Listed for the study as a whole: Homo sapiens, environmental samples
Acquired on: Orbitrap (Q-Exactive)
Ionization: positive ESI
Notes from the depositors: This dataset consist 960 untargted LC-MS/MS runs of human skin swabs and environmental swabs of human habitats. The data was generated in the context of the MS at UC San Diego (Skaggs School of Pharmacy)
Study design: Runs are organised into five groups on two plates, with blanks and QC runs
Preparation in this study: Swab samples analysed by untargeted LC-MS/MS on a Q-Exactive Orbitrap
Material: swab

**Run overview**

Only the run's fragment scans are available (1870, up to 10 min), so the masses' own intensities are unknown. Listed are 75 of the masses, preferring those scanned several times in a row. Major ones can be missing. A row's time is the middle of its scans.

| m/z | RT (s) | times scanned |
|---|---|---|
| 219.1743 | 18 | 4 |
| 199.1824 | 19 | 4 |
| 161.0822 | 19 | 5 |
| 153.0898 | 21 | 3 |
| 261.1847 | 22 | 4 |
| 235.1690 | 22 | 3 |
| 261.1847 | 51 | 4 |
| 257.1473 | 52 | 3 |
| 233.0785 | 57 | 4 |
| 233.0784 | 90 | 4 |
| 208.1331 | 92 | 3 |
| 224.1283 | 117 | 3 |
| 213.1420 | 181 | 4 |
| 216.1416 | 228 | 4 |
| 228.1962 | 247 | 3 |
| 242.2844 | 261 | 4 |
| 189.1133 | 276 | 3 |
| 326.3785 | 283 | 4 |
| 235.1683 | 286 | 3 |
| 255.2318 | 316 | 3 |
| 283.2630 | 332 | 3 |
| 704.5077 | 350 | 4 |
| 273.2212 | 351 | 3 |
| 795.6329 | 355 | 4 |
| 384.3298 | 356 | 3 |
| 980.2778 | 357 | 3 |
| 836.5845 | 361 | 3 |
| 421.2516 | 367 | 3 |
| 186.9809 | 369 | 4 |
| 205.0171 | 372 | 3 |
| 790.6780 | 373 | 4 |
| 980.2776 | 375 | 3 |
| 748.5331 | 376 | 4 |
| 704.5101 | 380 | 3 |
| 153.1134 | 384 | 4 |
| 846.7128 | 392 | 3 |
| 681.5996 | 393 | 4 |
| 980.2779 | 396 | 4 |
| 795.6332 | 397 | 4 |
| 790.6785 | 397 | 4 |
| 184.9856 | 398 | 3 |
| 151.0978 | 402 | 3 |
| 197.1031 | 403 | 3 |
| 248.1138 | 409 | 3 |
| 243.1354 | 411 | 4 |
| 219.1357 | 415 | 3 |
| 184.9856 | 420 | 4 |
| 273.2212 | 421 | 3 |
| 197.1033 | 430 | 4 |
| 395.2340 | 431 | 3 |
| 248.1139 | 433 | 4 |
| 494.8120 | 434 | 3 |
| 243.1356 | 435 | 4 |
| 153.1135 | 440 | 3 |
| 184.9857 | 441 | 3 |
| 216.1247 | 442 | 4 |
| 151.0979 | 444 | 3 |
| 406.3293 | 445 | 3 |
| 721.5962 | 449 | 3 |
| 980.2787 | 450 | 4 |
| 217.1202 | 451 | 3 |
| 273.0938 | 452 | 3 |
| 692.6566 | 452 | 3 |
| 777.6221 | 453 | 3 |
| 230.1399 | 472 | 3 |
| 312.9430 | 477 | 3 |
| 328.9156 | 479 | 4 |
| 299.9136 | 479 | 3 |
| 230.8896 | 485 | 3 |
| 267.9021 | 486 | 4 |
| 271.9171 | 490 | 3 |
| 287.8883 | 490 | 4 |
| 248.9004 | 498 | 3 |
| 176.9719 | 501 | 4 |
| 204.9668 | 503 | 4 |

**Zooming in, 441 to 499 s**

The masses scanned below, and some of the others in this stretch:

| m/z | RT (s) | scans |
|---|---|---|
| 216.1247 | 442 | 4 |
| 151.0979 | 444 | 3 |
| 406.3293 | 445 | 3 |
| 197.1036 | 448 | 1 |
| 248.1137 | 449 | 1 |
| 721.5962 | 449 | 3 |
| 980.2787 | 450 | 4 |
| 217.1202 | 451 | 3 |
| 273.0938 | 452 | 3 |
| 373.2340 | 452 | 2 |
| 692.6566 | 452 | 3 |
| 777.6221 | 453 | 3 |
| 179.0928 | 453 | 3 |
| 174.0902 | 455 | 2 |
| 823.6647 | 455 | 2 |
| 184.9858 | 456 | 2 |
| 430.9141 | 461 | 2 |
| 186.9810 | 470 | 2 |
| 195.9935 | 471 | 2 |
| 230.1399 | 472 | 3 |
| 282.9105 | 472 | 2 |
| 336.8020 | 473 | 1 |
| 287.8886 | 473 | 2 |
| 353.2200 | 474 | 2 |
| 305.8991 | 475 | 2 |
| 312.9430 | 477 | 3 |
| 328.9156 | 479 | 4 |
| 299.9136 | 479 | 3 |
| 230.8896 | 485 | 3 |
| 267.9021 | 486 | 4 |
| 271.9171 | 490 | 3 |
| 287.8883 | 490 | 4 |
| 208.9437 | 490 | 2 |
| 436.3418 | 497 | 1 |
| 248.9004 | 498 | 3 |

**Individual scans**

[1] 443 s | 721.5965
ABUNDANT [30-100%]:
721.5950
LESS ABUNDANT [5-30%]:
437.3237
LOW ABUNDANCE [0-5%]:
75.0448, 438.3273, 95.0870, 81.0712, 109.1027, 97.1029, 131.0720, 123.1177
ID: C42H82NaO7+; most likely C42H82O7 as [M+Na]+. No structure assigned. (p = 0.92). Class: Glycerolipids.
Structure candidates for C42H82O7 [M+Na]+, most likely first:
  CCCCCCCCCCCCCCCCCC(=O)OCC(COCC(O)CO)OC(=O)CCCCCCCCCCCCCCCCC (10%)
  CC(C)CCCCCCCCCCCCCCC(=O)OCC(O)COCC(O)COC(=O)CCCCCCCCCCCCCCC(C)C (6%)
  CCCCCCCCCCCCCCCCCC(=O)OCC(O)COCC(O)COC(=O)CCCCCCCCCCCCCCCCC (4%)
  CCCCCCCCCCCCCCCCCC(=O)OCC(COC(=O)CCCCCCCCCCCCCCCCC)OCC(O)CO (in silico) (3%)
  not listed (77%)
Peak assignments:
  m/z 75.0448 C3H7O2+
  m/z 123.1177 C9H15+
  m/z 437.3237 C24H46NaO5+
  m/z 721.5950 precursor

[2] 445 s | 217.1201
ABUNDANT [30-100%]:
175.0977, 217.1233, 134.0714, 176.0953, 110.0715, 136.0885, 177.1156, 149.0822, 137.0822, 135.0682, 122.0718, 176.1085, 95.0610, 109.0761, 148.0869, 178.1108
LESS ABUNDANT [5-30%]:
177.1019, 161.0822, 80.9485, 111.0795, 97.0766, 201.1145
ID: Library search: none. No confident formula. Fragments with one fitting formula: 148.0869 C8H10N3+, 137.0822 C6H9N4+, 134.0714 C7H8N3+, 110.0715 C5H8N3+, 109.0761 C6H9N2+, 97.0766 C5H9N2+, 95.0610 C5H7N2+.

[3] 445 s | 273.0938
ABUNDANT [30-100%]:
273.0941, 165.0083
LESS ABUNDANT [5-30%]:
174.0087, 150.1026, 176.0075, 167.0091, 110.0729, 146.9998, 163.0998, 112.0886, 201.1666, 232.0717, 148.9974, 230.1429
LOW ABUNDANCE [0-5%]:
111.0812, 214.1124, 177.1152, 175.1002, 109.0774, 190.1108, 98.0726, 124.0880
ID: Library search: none. No confident formula. Fragments with one fitting formula: 111.0812 C7H11O+.

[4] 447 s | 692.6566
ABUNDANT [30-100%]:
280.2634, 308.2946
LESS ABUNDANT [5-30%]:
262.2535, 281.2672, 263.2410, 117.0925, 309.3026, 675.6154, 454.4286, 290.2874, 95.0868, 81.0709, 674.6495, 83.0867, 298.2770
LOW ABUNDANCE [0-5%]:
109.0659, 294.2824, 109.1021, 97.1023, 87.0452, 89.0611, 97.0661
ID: Tentatively the lipid Cer 44:2;O3 (C44H85NO4, [M+H]+). (p = 0.50).
Peak assignments:
  m/z 81.0709 C6H9+
  m/z 97.1023 C7H13+
  m/z 109.0659 C7H9O+
  m/z 109.1021 C8H13+
  m/z 262.2535 C18H32N+
  m/z 280.2634 C18H34NO+
  m/z 308.2946 C20H38NO+

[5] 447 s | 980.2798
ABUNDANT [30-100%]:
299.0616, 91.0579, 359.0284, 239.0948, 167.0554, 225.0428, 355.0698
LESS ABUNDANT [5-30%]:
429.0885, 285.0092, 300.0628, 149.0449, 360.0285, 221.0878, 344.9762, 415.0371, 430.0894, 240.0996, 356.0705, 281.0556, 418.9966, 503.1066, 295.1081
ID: Reads as siloxane background ion. (p = 0.95)

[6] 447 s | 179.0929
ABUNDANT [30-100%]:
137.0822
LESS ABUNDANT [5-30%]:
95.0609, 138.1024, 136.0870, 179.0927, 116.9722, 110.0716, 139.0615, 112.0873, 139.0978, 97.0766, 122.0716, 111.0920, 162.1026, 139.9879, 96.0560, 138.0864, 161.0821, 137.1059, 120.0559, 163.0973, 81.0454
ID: C8H11N4O+; most likely C8H10N4O as [M+H]+. No structure assigned. (p = 0.83).
Peak assignments:
  m/z 81.0454 C4H5N2+ (loss of C4H6N2O)
  m/z 95.0609 C5H7N2+ (loss of C3H4N2O)
  m/z 96.0560 C4H6N3+ (loss of C4H5NO)
  m/z 97.0766 C5H9N2+ (loss of C3H2N2O)
  m/z 110.0716 C5H8N3+ (loss of C3H3NO)
  m/z 111.0920 C6H11N2+ (loss of C2N2O)
  m/z 112.0873 C5H10N3+ (loss of C3HNO)
  m/z 120.0559 C6H6N3+ (loss of C2H5NO)
  m/z 122.0716 C6H8N3+ (loss of C2H3NO)
  m/z 136.0870 C7H10N3+ (loss of HNCO)
  m/z 137.0822 C6H9N4+ (loss of C2H2O)
  m/z 139.0615 C5H7N4O+ (loss of C3H4)
  m/z 161.0821 C8H9N4+ (loss of H2O)
  m/z 179.0927 precursor

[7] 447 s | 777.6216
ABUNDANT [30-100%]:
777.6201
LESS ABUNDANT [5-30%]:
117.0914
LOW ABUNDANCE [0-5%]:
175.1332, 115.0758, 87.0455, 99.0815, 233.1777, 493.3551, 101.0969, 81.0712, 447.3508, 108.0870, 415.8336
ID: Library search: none. No confident formula. Fragments with one fitting formula: 117.0914 C6H13O2+, 115.0758 C6H11O2+, 101.0969 C6H13O+.

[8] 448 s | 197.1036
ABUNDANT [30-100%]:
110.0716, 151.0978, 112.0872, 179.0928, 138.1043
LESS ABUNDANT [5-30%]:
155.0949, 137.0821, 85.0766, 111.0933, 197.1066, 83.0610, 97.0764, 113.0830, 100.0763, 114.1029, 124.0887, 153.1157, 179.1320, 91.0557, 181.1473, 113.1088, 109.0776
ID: C8H13N4O2+; most likely C8H12N4O2 as [M+H]+. No structure assigned. (p = 0.84).
Structure candidates for C8H12N4O2 [M+H]+, most likely first:
  2-acetamido-3-(1H-imidazol-5-yl)propanamide, CC(=O)NC(Cc1cnc[nH]1)C(N)=O (9%)
  N-acetyl-2-amino-3-(1H-imidazol-5-yl)propanamide, CC(=O)NC(=O)C(N)Cc1cnc[nH]1 (6%)
  CC(=N)NC(Cc1cnc[nH]1)C(=O)O (in silico) (3%)
  not listed (82%)
Peak assignments:
  m/z 83.0610 C4H7N2+
  m/z 85.0766 C4H9N2+
  m/z 97.0764 C5H9N2+
  m/z 100.0763 C5H10NO+ (loss of C3H3N3O)
  m/z 110.0716 C5H8N3+ (loss of C3H5NO2)
  m/z 112.0872 C5H10N3+ (loss of C3H3NO2)
  m/z 113.0830 C4H9N4+ (loss of C4H4O2)
  m/z 114.1029 C5H12N3+ (loss of C3HNO2)
  m/z 137.0821 C6H9N4+ (loss of C2H4O2)
  m/z 151.0978 C7H11N4+ (loss of CH2O2)
  m/z 179.0928 C8H11N4O+ (loss of H2O)

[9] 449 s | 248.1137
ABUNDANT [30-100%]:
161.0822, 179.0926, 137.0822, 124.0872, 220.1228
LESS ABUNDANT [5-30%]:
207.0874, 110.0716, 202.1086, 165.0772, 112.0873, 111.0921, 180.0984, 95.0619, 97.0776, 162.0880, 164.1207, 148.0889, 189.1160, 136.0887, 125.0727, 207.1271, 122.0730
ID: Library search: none. Formula candidates: C11H14N5O2+ 0.76. If right, neutral C11H13N5O2, [M+H]+. Under C11H14N5O2+: peaks explained: 207.0874 C9H11N4O2+, 202.1086 C10H12N5+, 179.0926 C8H11N4O+, 165.0772 C7H9N4O+, 161.0822 C8H9N4+, 137.0822 C6H9N4+, 124.0872 C6H10N3+, 112.0873 C5H10N3+, 111.0921 C6H11N2+, 110.0716 C5H8N3+. Precursor loses CH2O2 to 202.1086.

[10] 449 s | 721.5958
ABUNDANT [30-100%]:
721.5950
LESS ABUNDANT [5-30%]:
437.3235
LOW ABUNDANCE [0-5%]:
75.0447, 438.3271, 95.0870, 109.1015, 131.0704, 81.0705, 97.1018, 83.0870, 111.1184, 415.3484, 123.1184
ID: C42H82NaO7+; most likely C42H82O7 as [M+Na]+. No structure assigned. (p = 0.92).
Structure candidates for C42H82O7 [M+Na]+, most likely first:
  CCCCCCCCCCCCCCCCCC(=O)OCC(COCC(O)CO)OC(=O)CCCCCCCCCCCCCCCCC (10%)
  CC(C)CCCCCCCCCCCCCCC(=O)OCC(O)COCC(O)COC(=O)CCCCCCCCCCCCCCC(C)C (6%)
  CCCCCCCCCCCCCCCCCC(=O)OCC(O)COCC(O)COC(=O)CCCCCCCCCCCCCCCCC (4%)
  CCCCCCCCCCCCCCCCCC(=O)OCC(COC(=O)CCCCCCCCCCCCCCCCC)OCC(O)CO (in silico) (3%)
  not listed (77%)
Peak assignments:
  m/z 75.0447 C3H7O2+
  m/z 81.0705 C6H9+
  m/z 97.1018 C7H13+
  m/z 109.1015 C8H13+
  m/z 131.0704 C6H11O3+
  m/z 437.3235 C24H46NaO5+
  m/z 721.5950 precursor

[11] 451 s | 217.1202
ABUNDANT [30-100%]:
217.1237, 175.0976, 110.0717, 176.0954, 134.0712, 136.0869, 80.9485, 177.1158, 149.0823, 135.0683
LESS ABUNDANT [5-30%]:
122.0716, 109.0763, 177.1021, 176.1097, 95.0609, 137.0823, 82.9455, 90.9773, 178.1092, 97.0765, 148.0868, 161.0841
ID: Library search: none. No confident formula. Fragments with one fitting formula: 149.0823 C7H9N4+, 148.0868 C8H10N3+, 137.0823 C6H9N4+, 136.0869 C7H10N3+, 134.0712 C7H8N3+, 122.0716 C6H8N3+, 109.0763 C6H9N2+, 97.0765 C5H9N2+, 95.0609 C5H7N2+.

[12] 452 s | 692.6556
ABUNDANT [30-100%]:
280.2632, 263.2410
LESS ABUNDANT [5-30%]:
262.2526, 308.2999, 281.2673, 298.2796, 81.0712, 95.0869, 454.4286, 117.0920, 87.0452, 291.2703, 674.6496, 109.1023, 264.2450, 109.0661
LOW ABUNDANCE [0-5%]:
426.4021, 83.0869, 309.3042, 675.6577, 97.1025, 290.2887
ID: Tentatively the lipid Cer 44:2;O3 (C44H85NO4, [M+H]+). (p = 0.51).
Peak assignments:
  m/z 117.0920 C6H13O2+
  m/z 262.2526 C18H32N+
  m/z 280.2632 C18H34NO+

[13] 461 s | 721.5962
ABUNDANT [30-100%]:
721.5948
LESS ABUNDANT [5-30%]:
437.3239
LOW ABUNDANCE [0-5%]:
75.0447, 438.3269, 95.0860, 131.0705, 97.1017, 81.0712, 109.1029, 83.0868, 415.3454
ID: C42H82NaO7+; most likely C42H82O7 as [M+Na]+. No structure assigned. (p = 0.92). Class: Glycerolipids.
Structure candidates for C42H82O7 [M+Na]+, most likely first:
  CCCCCCCCCCCCCCCCCC(=O)OCC(COCC(O)CO)OC(=O)CCCCCCCCCCCCCCCCC (10%)
  CC(C)CCCCCCCCCCCCCCC(=O)OCC(O)COCC(O)COC(=O)CCCCCCCCCCCCCCC(C)C (6%)
  CCCCCCCCCCCCCCCCCC(=O)OCC(O)COCC(O)COC(=O)CCCCCCCCCCCCCCCCC (4%)
  CCCCCCCCCCCCCCCCCC(=O)OCC(COC(=O)CCCCCCCCCCCCCCCCC)OCC(O)CO (in silico) (3%)
  not listed (77%)
Peak assignments:
  m/z 75.0447 C3H7O2+
  m/z 95.0860 C7H11+
  m/z 97.1017 C7H13+
  m/z 131.0705 C6H11O3+
  m/z 437.3239 C24H46NaO5+
  m/z 721.5948 precursor

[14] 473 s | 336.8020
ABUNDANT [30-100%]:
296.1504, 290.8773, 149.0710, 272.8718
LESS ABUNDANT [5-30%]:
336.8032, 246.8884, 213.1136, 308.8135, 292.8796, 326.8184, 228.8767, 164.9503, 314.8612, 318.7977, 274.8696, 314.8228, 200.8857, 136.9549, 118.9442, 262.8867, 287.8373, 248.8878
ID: Reads as inorganic or metal-containing ion. (p = 0.65)

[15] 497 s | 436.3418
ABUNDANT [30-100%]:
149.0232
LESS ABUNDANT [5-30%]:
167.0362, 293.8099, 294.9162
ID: The ion is C26H46NO4+. (p = 0.95). Class: Benzene and substituted derivatives.
Structure candidates for C26H42O4 [M+NH4]+, most likely first:
  Dinonyl phthalate, CCCCCCCCCOC(=O)c1ccccc1C(=O)OCCCCCCCCC (29%)
  2-octadecoxycarbonylbenzoic acid, CCCCCCCCCCCCCCCCCCOC(=O)c1ccccc1C(=O)O (7%)
  Octyl decyl phthalate, CCCCCCCCCCOC(=O)c1ccccc1C(=O)OCCCCCCCC (6%)
  bis(2-ethylheptyl) benzene-1,2-dicarboxylate, CCCCCC(CC)COC(=O)c1ccccc1C(=O)OCC(CC)CCCCC (5%)
  2-(11-methylheptadecoxycarbonyl)benzoic acid, CCCCCCC(C)CCCCCCCCCCOC(=O)c1ccccc1C(=O)O (4%)
  not listed (49%)
Peak assignments:
  m/z 149.0232 C8H5O3+

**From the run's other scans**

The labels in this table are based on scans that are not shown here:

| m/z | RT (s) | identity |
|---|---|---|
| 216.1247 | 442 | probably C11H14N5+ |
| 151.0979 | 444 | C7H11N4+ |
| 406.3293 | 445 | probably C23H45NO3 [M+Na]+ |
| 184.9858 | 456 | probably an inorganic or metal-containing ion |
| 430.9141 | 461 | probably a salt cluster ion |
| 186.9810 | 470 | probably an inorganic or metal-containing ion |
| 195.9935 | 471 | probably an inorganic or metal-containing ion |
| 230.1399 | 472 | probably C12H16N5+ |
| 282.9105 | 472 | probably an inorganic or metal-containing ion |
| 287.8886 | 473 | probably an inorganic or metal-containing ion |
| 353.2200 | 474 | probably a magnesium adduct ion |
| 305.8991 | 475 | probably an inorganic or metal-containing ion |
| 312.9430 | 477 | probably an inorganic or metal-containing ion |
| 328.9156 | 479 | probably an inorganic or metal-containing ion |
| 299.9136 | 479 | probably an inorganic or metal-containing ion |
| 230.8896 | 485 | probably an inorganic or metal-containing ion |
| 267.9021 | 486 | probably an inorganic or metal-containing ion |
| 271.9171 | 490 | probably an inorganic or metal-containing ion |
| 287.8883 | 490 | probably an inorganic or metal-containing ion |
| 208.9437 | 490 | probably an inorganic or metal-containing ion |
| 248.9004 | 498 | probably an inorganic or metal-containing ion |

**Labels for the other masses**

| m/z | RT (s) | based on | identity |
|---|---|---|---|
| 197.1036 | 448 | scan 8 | probably C8H12N4O2 [M+H]+ |
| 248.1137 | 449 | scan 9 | unknown |
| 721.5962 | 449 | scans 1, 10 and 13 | probably C42H82O7 [M+Na]+ |
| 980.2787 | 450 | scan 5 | probably a siloxane background ion |
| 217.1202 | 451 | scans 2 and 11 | unknown |
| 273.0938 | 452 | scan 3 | unknown |
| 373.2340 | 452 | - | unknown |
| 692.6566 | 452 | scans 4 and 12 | tentatively Cer 44:2;O3, C44H85NO4 [M+H]+ |
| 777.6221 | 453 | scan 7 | unknown |
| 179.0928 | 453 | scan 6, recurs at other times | probably C8H10N4O [M+H]+ (perhaps background, or a peak's tail) |
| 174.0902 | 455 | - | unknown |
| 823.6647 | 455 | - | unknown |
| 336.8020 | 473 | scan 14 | probably an inorganic or metal-containing ion |
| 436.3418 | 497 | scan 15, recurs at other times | C26H46NO4+ (perhaps background, or a peak's tail) |